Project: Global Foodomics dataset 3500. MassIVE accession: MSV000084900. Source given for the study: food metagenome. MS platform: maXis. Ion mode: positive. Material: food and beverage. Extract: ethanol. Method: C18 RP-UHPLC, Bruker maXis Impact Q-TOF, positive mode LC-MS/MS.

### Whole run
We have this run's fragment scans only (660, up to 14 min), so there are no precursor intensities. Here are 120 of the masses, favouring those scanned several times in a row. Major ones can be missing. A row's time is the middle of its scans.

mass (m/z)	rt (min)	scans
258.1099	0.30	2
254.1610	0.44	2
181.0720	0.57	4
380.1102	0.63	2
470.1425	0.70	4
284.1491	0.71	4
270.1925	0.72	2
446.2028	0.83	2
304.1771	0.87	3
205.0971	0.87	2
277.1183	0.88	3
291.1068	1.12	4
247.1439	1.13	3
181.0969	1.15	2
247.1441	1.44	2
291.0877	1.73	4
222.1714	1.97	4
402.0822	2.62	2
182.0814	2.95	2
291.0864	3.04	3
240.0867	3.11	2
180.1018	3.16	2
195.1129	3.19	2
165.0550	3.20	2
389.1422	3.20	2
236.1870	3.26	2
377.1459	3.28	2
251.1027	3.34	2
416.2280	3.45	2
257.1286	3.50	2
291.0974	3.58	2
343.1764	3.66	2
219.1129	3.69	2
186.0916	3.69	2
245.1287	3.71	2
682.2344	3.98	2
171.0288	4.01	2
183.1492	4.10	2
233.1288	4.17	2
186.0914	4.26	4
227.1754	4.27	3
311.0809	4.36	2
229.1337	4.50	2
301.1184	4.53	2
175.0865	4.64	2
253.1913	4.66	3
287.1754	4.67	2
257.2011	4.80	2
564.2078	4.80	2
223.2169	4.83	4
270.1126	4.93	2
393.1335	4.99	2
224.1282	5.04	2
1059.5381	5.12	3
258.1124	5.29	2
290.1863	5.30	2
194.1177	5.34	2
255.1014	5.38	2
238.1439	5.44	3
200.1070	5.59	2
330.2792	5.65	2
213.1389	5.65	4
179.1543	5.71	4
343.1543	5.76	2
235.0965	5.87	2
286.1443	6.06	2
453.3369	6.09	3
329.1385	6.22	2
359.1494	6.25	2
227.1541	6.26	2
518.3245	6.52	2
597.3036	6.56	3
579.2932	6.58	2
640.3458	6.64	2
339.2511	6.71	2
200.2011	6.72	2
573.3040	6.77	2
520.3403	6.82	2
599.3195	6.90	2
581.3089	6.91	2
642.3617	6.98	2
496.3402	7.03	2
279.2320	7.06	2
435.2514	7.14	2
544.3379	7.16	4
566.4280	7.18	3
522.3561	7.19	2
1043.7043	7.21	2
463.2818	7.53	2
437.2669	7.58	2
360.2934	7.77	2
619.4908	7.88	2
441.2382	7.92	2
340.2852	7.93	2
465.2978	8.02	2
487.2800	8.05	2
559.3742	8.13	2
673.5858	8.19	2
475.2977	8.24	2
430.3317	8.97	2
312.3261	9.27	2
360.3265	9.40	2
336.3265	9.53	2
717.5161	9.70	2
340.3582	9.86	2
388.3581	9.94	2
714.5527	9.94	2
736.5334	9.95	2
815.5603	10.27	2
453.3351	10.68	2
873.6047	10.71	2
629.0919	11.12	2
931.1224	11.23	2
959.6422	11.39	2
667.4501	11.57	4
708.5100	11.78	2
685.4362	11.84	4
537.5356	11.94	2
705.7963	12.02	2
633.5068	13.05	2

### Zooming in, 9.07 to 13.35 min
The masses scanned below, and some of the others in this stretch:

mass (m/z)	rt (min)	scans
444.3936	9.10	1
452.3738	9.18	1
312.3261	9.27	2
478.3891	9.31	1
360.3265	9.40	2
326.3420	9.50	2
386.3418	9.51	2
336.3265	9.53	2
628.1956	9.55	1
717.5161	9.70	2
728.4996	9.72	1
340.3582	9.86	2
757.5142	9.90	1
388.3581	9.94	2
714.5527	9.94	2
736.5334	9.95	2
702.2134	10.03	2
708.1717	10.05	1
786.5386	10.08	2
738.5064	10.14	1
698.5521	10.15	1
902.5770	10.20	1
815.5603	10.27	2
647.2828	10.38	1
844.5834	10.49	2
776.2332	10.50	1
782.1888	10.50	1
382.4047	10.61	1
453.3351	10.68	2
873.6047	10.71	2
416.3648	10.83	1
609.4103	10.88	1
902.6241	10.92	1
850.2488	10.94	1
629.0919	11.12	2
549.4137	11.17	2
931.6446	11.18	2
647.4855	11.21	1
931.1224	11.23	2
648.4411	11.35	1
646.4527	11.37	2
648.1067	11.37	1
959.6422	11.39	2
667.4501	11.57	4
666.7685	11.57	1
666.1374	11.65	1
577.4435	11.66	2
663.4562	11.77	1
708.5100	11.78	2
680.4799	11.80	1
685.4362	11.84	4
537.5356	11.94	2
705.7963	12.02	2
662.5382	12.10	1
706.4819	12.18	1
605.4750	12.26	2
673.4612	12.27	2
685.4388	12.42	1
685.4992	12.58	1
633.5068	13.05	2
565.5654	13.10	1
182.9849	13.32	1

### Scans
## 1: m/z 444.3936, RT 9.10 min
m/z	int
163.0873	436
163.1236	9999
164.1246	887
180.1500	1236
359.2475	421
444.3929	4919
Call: Candidate ion formulas, none certain: C28H50N3O+, score 0.17. Fragments with one fitting formula: 163.1236 C10H15N2+.

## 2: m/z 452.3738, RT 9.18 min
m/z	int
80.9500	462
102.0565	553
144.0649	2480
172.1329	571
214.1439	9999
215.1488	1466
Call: Candidate ion formulas, none certain: C27H50NO4+, score 0.59. Assuming C27H50NO4+: peaks explained: 214.1439 C11H20NO3+, 172.1329 C9H18NO2+, 144.0649 C6H10NO3+.

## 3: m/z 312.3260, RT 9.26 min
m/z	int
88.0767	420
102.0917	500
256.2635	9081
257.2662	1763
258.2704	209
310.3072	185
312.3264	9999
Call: Tentatively N-ethyloctadecanamide, CCCCCCCCCCCCCCCCCC(=O)NCC or a related isomer (C20H41NO, [M+H]+). (p = 0.52).
Peak formulas, by exact mass: 88.0767 = C4H10NO+ | 102.0917 = C5H12NO+ | 256.2635 = C16H34NO+ (loss of C4H8) | 312.3264 = precursor

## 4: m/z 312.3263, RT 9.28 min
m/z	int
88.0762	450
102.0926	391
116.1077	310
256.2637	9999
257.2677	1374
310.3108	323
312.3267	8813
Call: C20H42NO+; most likely C20H41NO as [M+H]+. No structure assigned. (p = 0.99).
Possible structures for C20H41NO [M+H]+ (probability): Palmitamide, N-isobutyl-, CCCCCCCCCCCCCCCC(=O)NCC(C)C: 9% | N-butylhexadecanamide, CCCCCCCCCCCCCCCC(=O)NCCCC: 8% | something else: 83%
Peak formulas, by exact mass: 88.0762 = C4H10NO+ | 256.2637 = C16H34NO+ (loss of C4H8) | 312.3267 = precursor

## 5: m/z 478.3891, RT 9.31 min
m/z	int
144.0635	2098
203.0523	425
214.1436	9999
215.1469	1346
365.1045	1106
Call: Candidate ion formulas, none certain: C29H52NO4+, score 0.47.

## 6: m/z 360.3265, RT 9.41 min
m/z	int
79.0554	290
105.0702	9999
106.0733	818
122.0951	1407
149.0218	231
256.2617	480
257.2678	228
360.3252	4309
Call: Ion formula probably C24H42NO+. This scan alone may not settle the call. (p = 0.78).
Peak formulas, by exact mass: 105.0702 = C8H9+ | 360.3252 = precursor

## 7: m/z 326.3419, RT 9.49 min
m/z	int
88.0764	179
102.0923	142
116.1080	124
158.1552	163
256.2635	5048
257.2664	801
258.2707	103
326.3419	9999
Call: C21H44NO+; most likely C21H43NO as [M+H]+. No structure assigned. (p = 1.00).
Possible structures for C21H43NO [M+H]+ (probability): amylamine-C16:0, CCCCCCCCCCCCCCCC(=O)NCCCCC: 16% | N-(3-methylbutyl)hexadecanamide, CCCCCCCCCCCCCCCC(=O)NCCC(C)C: 10% | CCCCCCCCCCCCCCCC(=O)NCC(C)CC (in silico): 6% | something else: 68%
Peak formulas, by exact mass: 256.2635 = C16H34NO+ (loss of C5H10) | 326.3419 = precursor

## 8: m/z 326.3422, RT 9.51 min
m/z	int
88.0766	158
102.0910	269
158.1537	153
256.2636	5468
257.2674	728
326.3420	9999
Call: C21H44NO+; most likely C21H43NO as [M+H]+. No structure assigned. (p = 1.00).
Possible structures for C21H43NO [M+H]+ (probability): amylamine-C16:0, CCCCCCCCCCCCCCCC(=O)NCCCCC: 16% | N-(3-methylbutyl)hexadecanamide, CCCCCCCCCCCCCCCC(=O)NCCC(C)C: 10% | CCCCCCCCCCCCCCCC(=O)NCC(C)CC (in silico): 6% | something else: 68%
Peak formulas, by exact mass: 102.0910 = C5H12NO+ | 256.2636 = C16H34NO+ (loss of C5H10) | 326.3420 = precursor

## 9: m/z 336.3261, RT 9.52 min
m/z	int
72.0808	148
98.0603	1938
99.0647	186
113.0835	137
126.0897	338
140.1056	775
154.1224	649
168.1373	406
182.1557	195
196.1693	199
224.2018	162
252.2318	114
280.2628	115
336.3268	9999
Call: Tentatively the lipid FA 18:1 amide of pyrrolidine (C22H41NO, [M+H]+). (p = 0.55).
Peak formulas, by exact mass: 72.0808 = C4H10N+ | 98.0603 = C5H8NO+ | 154.1224 = C9H16NO+ | 196.1693 = C12H22NO+ | 224.2018 = C14H26NO+ | 252.2318 = C16H30NO+ (loss of C6H12) | 336.3268 = precursor

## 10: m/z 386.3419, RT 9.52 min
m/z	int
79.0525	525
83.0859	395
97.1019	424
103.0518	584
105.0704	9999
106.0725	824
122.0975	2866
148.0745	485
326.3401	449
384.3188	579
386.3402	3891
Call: Tentatively the lipid FA 18:1 amide of phenethylamine (C26H43NO, [M+H]+). This scan alone may not settle the call. (p = 0.51).
Peak formulas, by exact mass: 97.1019 = C7H13+ | 105.0704 = C8H9+ | 122.0975 = C8H12N+ | 386.3402 = precursor

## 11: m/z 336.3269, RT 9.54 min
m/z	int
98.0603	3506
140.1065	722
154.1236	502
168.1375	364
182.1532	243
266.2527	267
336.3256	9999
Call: Tentatively the lipid FA 18:1 amide of pyrrolidine (C22H41NO, [M+H]+). (p = 0.54).
Peak formulas, by exact mass: 98.0603 = C5H8NO+ | 140.1065 = C8H14NO+ | 154.1236 = C9H16NO+ | 336.3256 = precursor

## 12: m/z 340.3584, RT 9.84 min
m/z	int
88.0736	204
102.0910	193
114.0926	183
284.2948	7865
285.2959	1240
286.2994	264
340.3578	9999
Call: Tentatively N-butyloctadecanamide, CCCCCCCCCCCCCCCCCC(=O)NCCCC or a related isomer (C22H45NO, [M+H]+). (p = 0.51).
Possible structures for C22H45NO [M+H]+ (probability): N-butyloctadecanamide, CCCCCCCCCCCCCCCCCC(=O)NCCCC: 13% | something else: 87%
Peak formulas, by exact mass: 284.2948 = C18H38NO+ (loss of C4H8) | 340.3578 = precursor

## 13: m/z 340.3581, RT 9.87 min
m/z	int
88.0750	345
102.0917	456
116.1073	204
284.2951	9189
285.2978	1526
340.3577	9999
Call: Tentatively N-butyloctadecanamide, CCCCCCCCCCCCCCCCCC(=O)NCCCC or a related isomer (C22H45NO, [M+H]+). (p = 0.51).
Possible structures for C22H45NO [M+H]+ (probability): N-butyloctadecanamide, CCCCCCCCCCCCCCCCCC(=O)NCCCC: 13% | something else: 87%
Peak formulas, by exact mass: 102.0917 = C5H12NO+ | 284.2951 = C18H38NO+ (loss of C4H8) | 340.3577 = precursor

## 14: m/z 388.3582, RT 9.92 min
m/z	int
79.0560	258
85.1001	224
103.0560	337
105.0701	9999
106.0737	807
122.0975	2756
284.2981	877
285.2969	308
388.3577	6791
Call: C26H46NO+; most likely C26H45NO as [M+H]+. No structure assigned. This scan alone may not settle the call. (p = 0.91).
Possible structures for C26H45NO [M+H]+ (probability): N-(2-phenylethyl)octadecanamide, CCCCCCCCCCCCCCCCCC(=O)NCCc1ccccc1 (in silico): 14% | something else: 86%
Peak formulas, by exact mass: 105.0701 = C8H9+ | 122.0975 = C8H12N+ | 388.3577 = precursor

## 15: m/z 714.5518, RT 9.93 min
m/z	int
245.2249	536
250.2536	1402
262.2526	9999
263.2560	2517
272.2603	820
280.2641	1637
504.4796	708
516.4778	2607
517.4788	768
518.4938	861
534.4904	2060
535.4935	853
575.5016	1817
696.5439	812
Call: Tentatively the lipid HexCer 34:2;O3 (C40H75NO9, [M+H]+). (p = 0.53).
Peak formulas, by exact mass: 250.2536 = C17H32N+ | 262.2526 = C18H32N+ | 280.2641 = C18H34NO+ | 504.4796 = C33H62NO2+ | 516.4778 = C34H62NO2+ | 518.4938 = C34H64NO2+ | 534.4904 = C34H64NO3+ | 696.5439 = C40H74NO8+ (loss of H2O)

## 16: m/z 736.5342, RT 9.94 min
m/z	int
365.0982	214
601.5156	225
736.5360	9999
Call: Comes out with scan 15, and the two masses fit one molecule, C40H75NO9, as [M+H]+ there and [M+Na]+ here. Tentatively the lipid HexCer 34:2;O3 (C40H75NO9, [M+Na]+). Another ion of the same compound would help confirm this. (p = 0.89).
Peak formulas, by exact mass: 601.5156 = C37H70NaO4+ | 736.5360 = precursor

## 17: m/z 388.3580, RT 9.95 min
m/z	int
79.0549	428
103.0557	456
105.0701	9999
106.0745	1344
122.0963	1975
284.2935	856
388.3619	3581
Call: Ion formula probably C26H46NO+. (p = 0.79).
Possible structures for C26H45NO [M+H]+ (probability): N-(1-phenylethyl)octadecanamide, CCCCCCCCCCCCCCCCCC(=O)NC(C)c1ccccc1: 17% | something else: 83%
Peak formulas, by exact mass: 79.0549 = C6H7+ | 105.0701 = C8H9+ | 122.0963 = C8H12N+ | 388.3619 = precursor

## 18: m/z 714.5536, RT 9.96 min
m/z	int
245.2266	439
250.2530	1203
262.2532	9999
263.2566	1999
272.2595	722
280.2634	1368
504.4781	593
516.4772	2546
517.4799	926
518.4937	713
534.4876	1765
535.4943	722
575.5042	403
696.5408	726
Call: Tentatively the lipid HexCer 34:2;O3 (C40H75NO9, [M+H]+). (p = 0.53).
Peak formulas, by exact mass: 245.2266 = C18H29+ | 250.2530 = C17H32N+ | 262.2532 = C18H32N+ | 272.2595 = C16H34NO2+ | 280.2634 = C18H34NO+ | 504.4781 = C33H62NO2+ | 516.4772 = C34H62NO2+ | 518.4937 = C34H64NO2+ | 534.4876 = C34H64NO3+ | 575.5042 = C37H67O4+ | 696.5408 = C40H74NO8+ (loss of H2O)

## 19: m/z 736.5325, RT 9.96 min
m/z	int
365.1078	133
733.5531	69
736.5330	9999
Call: Appears at about the same time as scan 15, and the two masses fit one molecule, C40H75NO9, as [M+H]+ there and [M+Na]+ here. So this ion is probably C40H75NNaO9+.

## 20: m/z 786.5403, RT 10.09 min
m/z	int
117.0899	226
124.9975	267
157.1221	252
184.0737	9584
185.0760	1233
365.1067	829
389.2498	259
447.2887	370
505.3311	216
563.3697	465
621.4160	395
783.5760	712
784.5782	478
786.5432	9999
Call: Ion formula probably C46H77NO7P+. This scan alone may not settle the call. (p = 0.63).
Peak formulas, by exact mass: 184.0737 = C5H15NO4P+ | 786.5432 = precursor

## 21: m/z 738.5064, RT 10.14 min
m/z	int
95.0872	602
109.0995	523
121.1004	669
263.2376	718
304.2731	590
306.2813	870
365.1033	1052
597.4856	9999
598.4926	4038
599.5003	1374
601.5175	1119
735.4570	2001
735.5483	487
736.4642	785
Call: Lipid: PE 36:5 (C41H72NO8P, [M+H]+).
Peak formulas, by exact mass: 121.1004 = C9H13+ | 263.2376 = C18H31O+

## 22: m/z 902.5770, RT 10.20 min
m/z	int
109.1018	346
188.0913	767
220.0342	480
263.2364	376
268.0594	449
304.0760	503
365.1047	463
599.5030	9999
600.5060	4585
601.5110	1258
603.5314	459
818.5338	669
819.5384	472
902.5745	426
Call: Composition C47H85NO13P+; not identified further. (p = 0.98).
Peak formulas, by exact mass: 188.0913 = C8H14NO4+ | 268.0594 = C8H15NO7P+ | 599.5030 = C39H67O4+ | 818.5338 = C46H77NO9P+ | 819.5384 = C43H80O12P+ (loss of C4H5NO) | 902.5745 = precursor

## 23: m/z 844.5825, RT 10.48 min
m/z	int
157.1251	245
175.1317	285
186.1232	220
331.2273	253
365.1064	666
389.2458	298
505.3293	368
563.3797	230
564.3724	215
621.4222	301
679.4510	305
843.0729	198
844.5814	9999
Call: Ion formula probably C47H84NNaO8P+.
Peak formulas, by exact mass: 331.2273 = C21H31O3+ | 844.5814 = precursor

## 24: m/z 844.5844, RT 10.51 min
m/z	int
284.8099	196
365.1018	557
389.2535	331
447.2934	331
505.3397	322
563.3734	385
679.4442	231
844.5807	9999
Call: Ion formula probably C47H84NNaO8P+. Another ion of the same compound would help confirm this.

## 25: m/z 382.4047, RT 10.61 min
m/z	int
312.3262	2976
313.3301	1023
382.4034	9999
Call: Likely amylamine-C20:0, CCCCCCCCCCCCCCCCCCCC(=O)NCCCCC or a close isomer (C25H51NO, [M+H]+). (p = 0.84). Likely class: Fatty Acyls.
Possible structures for C25H51NO [M+H]+ (probability): amylamine-C20:0, CCCCCCCCCCCCCCCCCCCC(=O)NCCCCC: 23% | CCCCCCCCCCCCCCCCCCCC(=O)NCC(C)CC (in silico): 5% | CCCCCCCCCCCCCCCCCCCC(=O)NCCC(C)C (in silico): 3% | something else: 69%
Peak formulas, by exact mass: 312.3262 = C20H42NO+ (loss of C5H10) | 382.4034 = precursor

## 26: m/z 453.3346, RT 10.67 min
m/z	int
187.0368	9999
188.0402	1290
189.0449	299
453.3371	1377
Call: Ion formula probably C28H46NaO3+. Another ion of the same compound would help confirm this. (p = 0.70).
Peak formulas, by exact mass: 187.0368 = C9H8NaO3+ | 453.3371 = precursor

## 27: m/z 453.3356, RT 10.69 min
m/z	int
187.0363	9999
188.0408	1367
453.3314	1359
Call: Ion formula probably C28H46NaO3+. Another ion of the same compound would help confirm this. (p = 0.61).
Peak formulas, by exact mass: 187.0363 = C9H8NaO3+ | 453.3314 = precursor

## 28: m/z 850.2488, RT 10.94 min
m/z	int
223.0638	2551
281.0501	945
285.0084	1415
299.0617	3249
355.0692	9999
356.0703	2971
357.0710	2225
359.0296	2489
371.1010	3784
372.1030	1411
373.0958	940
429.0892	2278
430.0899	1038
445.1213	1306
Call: Reads as siloxane background ion. (p = 0.95)

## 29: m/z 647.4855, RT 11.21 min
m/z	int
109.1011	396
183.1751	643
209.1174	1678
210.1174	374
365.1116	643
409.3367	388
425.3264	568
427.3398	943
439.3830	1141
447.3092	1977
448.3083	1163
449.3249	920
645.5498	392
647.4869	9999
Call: Ion formula probably C37H68NaO7+.
Peak formulas, by exact mass: 109.1011 = C8H13+ | 183.1751 = C12H23O+ | 209.1174 = C12H17O3+ | 425.3264 = C25H45O5+ | 427.3398 = C23H48NaO5+ | 447.3092 = C25H44NaO5+ | 449.3249 = C25H46NaO5+ | 647.4869 = precursor

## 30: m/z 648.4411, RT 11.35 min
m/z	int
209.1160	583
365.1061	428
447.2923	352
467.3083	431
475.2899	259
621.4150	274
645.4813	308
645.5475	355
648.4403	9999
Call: Ion formula probably C39H63NNaO3S+. This scan alone may not settle the call.

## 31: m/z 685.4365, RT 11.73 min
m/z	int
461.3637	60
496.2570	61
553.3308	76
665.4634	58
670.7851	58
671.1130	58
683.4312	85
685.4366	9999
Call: Ion formula probably C42H63NaO4P+. Another ion of the same compound would help confirm this.

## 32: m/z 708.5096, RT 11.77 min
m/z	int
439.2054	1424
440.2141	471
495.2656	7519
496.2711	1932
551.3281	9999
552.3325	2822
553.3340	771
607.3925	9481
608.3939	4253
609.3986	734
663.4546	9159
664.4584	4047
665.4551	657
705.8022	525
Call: Candidate ion formulas, none certain: C46H66N3O3+, score 0.22.

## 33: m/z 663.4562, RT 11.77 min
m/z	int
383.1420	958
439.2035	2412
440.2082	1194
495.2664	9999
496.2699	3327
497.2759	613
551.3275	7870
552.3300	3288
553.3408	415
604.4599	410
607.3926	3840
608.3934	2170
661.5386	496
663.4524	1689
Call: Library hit: Tris(2,4-di-tert-butylphenyl)phosphate; C42H63O4P; [M+H]+; CC(C)(C)c1ccc(OP(=O)(Oc2ccc(C(C)(C)C)cc2C(C)(C)C)Oc2ccc(C(C)(C)C)cc2C(C)(C)C)c(C(C)(C)C)c1.
Peak formulas, by exact mass: 383.1420 = C22H24O4P+ | 439.2035 = C26H32O4P+ | 495.2664 = C30H40O4P+ | 551.3275 = C34H48O4P+ | 607.3926 = C38H56O4P+ (loss of C4H8) | 663.4524 = precursor

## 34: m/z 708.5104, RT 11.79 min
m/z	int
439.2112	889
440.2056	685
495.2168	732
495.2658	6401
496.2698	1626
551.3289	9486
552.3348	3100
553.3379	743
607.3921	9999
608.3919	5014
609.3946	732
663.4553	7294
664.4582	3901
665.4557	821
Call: Candidate ion formulas, none certain: C46H66N3O3+, score 0.13.

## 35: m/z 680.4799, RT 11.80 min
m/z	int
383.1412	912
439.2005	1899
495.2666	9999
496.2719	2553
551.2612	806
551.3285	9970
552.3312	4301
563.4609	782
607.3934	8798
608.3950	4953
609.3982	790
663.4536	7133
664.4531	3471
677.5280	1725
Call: [M+NH4]+ of C42H63O4P, probably Tris(2,4-di-tert-butylphenyl)phosphate, CC(C)(C)c1ccc(OP(=O)(Oc2ccc(C(C)(C)C)cc2C(C)(C)C)Oc2ccc(C(C)(C)C)cc2C(C)(C)C)c(C(C)(C)C)c1. (p = 0.82).
Possible structures for C42H63O4P [M+NH4]+ (probability): Tris(2,4-di-tert-butylphenyl)phosphate, CC(C)(C)c1ccc(OP(=O)(Oc2ccc(C(C)(C)C)cc2C(C)(C)C)Oc2ccc(C(C)(C)C)cc2C(C)(C)C)c(C(C)(C)C)c1: 82% | something else: 18%
Peak formulas, by exact mass: 383.1412 = C22H24O4P+ | 495.2666 = C30H40O4P+ | 551.3285 = C34H48O4P+ | 607.3934 = C38H56O4P+ (loss of C4H11N) | 663.4536 = C42H64O4P+ (loss of NH3)

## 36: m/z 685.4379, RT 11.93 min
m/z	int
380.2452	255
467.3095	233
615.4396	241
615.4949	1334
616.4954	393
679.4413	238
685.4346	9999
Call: Comes out with scan 33, and the two masses fit one molecule, C42H63O4P, as [M+H]+ there and [M+Na]+ here. So this ion is probably C42H63NaO4P+.

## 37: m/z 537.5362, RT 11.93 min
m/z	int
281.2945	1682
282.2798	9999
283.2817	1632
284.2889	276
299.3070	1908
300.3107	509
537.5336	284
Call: Tentatively N-[2-(hexadecanoylamino)ethyl]hexadecanamide, CCCCCCCCCCCCCCCC(=O)NCCNC(=O)CCCCCCCCCCCCCCC or a related isomer (C34H68N2O2, [M+H]+). (p = 0.68).
Peak formulas, by exact mass: 281.2945 = C18H37N2+ | 282.2798 = C18H36NO+ | 299.3070 = C18H39N2O+ | 537.5336 = precursor

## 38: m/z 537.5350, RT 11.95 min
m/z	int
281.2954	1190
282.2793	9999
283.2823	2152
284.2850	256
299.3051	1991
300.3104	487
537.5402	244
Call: Tentatively N-[2-(hexadecanoylamino)ethyl]hexadecanamide, CCCCCCCCCCCCCCCC(=O)NCCNC(=O)CCCCCCCCCCCCCCC or a related isomer (C34H68N2O2, [M+H]+). (p = 0.68).
Peak formulas, by exact mass: 281.2954 = C18H37N2+ | 282.2793 = C18H36NO+ | 299.3051 = C18H39N2O+ | 537.5402 = precursor

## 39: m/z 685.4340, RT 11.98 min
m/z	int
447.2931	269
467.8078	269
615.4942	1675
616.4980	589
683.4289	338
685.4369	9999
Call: This mass peaks at the same time as that of scan 33, and the two masses fit one molecule, C42H63O4P, as [M+H]+ there and [M+Na]+ here. That would make the ion C42H63NaO4P+.

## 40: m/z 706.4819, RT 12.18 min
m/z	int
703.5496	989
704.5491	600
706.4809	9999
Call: Ion formula probably C40H69NO7P+. This scan alone may not settle the call.

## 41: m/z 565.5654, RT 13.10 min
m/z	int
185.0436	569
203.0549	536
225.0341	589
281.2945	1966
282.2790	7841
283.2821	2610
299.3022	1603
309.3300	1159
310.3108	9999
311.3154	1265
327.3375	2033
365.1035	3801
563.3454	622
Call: Tentatively N-[2-(hexadecanoylamino)ethyl]octadecanamide, CCCCCCCCCCCCCCCCCC(=O)NCCNC(=O)CCCCCCCCCCCCCCC or a related isomer (C36H72N2O2, [M+H]+). (p = 0.54).
Peak formulas, by exact mass: 281.2945 = C18H37N2+ | 282.2790 = C18H36NO+ | 310.3108 = C20H40NO+ | 327.3375 = C20H43N2O+

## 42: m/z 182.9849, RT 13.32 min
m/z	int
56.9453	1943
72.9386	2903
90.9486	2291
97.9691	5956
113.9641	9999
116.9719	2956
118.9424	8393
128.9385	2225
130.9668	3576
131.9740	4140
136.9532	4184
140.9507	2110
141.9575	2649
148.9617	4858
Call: Reads as inorganic or metal-containing ion. (p = 0.80)

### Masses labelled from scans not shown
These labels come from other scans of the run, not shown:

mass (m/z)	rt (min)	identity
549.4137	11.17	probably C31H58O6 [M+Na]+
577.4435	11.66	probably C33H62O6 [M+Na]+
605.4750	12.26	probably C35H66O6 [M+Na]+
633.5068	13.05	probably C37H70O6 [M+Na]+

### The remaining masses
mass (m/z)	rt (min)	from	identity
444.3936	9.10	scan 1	unlabelled
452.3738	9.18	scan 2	unlabelled
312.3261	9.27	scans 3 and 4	tentatively N-ethyloctadecanamide or an isomer, C20H41NO [M+H]+, usually a lab contaminant
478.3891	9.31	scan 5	unlabelled
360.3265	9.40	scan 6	tentatively C24H42NO+
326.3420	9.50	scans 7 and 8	probably C21H43NO [M+H]+
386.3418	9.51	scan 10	tentatively FA 18:1 amide of phenethylamine, C26H43NO [M+H]+
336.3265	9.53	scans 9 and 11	tentatively FA 18:1 amide of pyrrolidine, C22H41NO [M+H]+, usually a lab contaminant
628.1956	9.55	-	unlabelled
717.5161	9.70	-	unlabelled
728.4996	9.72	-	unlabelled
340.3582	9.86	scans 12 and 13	tentatively N-butyloctadecanamide or an isomer, C22H45NO [M+H]+
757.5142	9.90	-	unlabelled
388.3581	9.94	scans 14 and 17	probably C26H45NO [M+H]+
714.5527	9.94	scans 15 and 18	tentatively HexCer 34:2;O3, C40H75NO9 [M+H]+
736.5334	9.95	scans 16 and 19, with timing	probably [M+Na]+ of the molecule that gives 714.5527 (tentatively HexCer 34:2;O3)
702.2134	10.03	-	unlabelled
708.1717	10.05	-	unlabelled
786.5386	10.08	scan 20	tentatively C46H77NO7P+
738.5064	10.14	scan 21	PE 36:5, C41H72NO8P [M+H]+
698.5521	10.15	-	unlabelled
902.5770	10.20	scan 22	C47H85NO13P+
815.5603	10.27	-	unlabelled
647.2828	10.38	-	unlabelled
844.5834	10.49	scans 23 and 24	tentatively C47H84NNaO8P+
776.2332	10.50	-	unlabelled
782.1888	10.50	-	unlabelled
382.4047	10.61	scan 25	likely amylamine-C20:0 or an isomer, C25H51NO [M+H]+
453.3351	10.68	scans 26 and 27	tentatively C28H46NaO3+
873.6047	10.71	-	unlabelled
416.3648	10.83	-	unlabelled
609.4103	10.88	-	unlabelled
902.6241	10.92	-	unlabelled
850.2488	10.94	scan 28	probably a siloxane background ion
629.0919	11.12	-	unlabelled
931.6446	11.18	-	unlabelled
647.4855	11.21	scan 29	tentatively C37H68NaO7+
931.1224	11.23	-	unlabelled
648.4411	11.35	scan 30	tentatively C39H63NNaO3S+
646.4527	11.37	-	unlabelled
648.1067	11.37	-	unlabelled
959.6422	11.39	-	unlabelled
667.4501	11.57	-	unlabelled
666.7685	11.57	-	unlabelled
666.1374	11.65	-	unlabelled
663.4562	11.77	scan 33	putatively Tris(2,4-di-tert-butylphenyl)phosphate, C42H63O4P [M+H]+, usually a lab contaminant
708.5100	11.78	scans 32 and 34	unlabelled
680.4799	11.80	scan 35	likely Tris(2,4-di-tert-butylphenyl)phosphate, C42H63O4P [M+NH4]+, usually a lab contaminant
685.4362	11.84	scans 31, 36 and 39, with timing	probably [M+Na]+ of the molecule that gives 663.4562 (putatively Tris(2,4-di-tert-butylphenyl)phosphate), usually a lab contaminant
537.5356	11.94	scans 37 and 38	tentatively N-[2-(hexadecanoylamino)ethyl]hexadecanamide or an isomer, C34H68N2O2 [M+H]+, usually a lab contaminant
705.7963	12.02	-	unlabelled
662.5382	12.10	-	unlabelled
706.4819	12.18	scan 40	tentatively C40H69NO7P+
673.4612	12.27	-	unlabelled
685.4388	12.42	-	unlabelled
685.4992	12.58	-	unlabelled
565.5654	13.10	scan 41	tentatively N-[2-(hexadecanoylamino)ethyl]octadecanamide or an isomer, C36H72N2O2 [M+H]+, usually a lab contaminant
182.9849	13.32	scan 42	probably an inorganic or metal-containing ion

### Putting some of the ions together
- At 9.94 min, 2 masses probably come from one molecule, tentatively HexCer 34:2;O3 (C40H75NO9): 714.5527 [M+H]+ and 736.5334 [M+Na]+.
- At 11.77 min, 2 masses probably come from one molecule, putatively Tris(2,4-di-tert-butylphenyl)phosphate (C42H63O4P), usually a lab contaminant: 663.4562 [M+H]+ and 685.4362 [M+Na]+.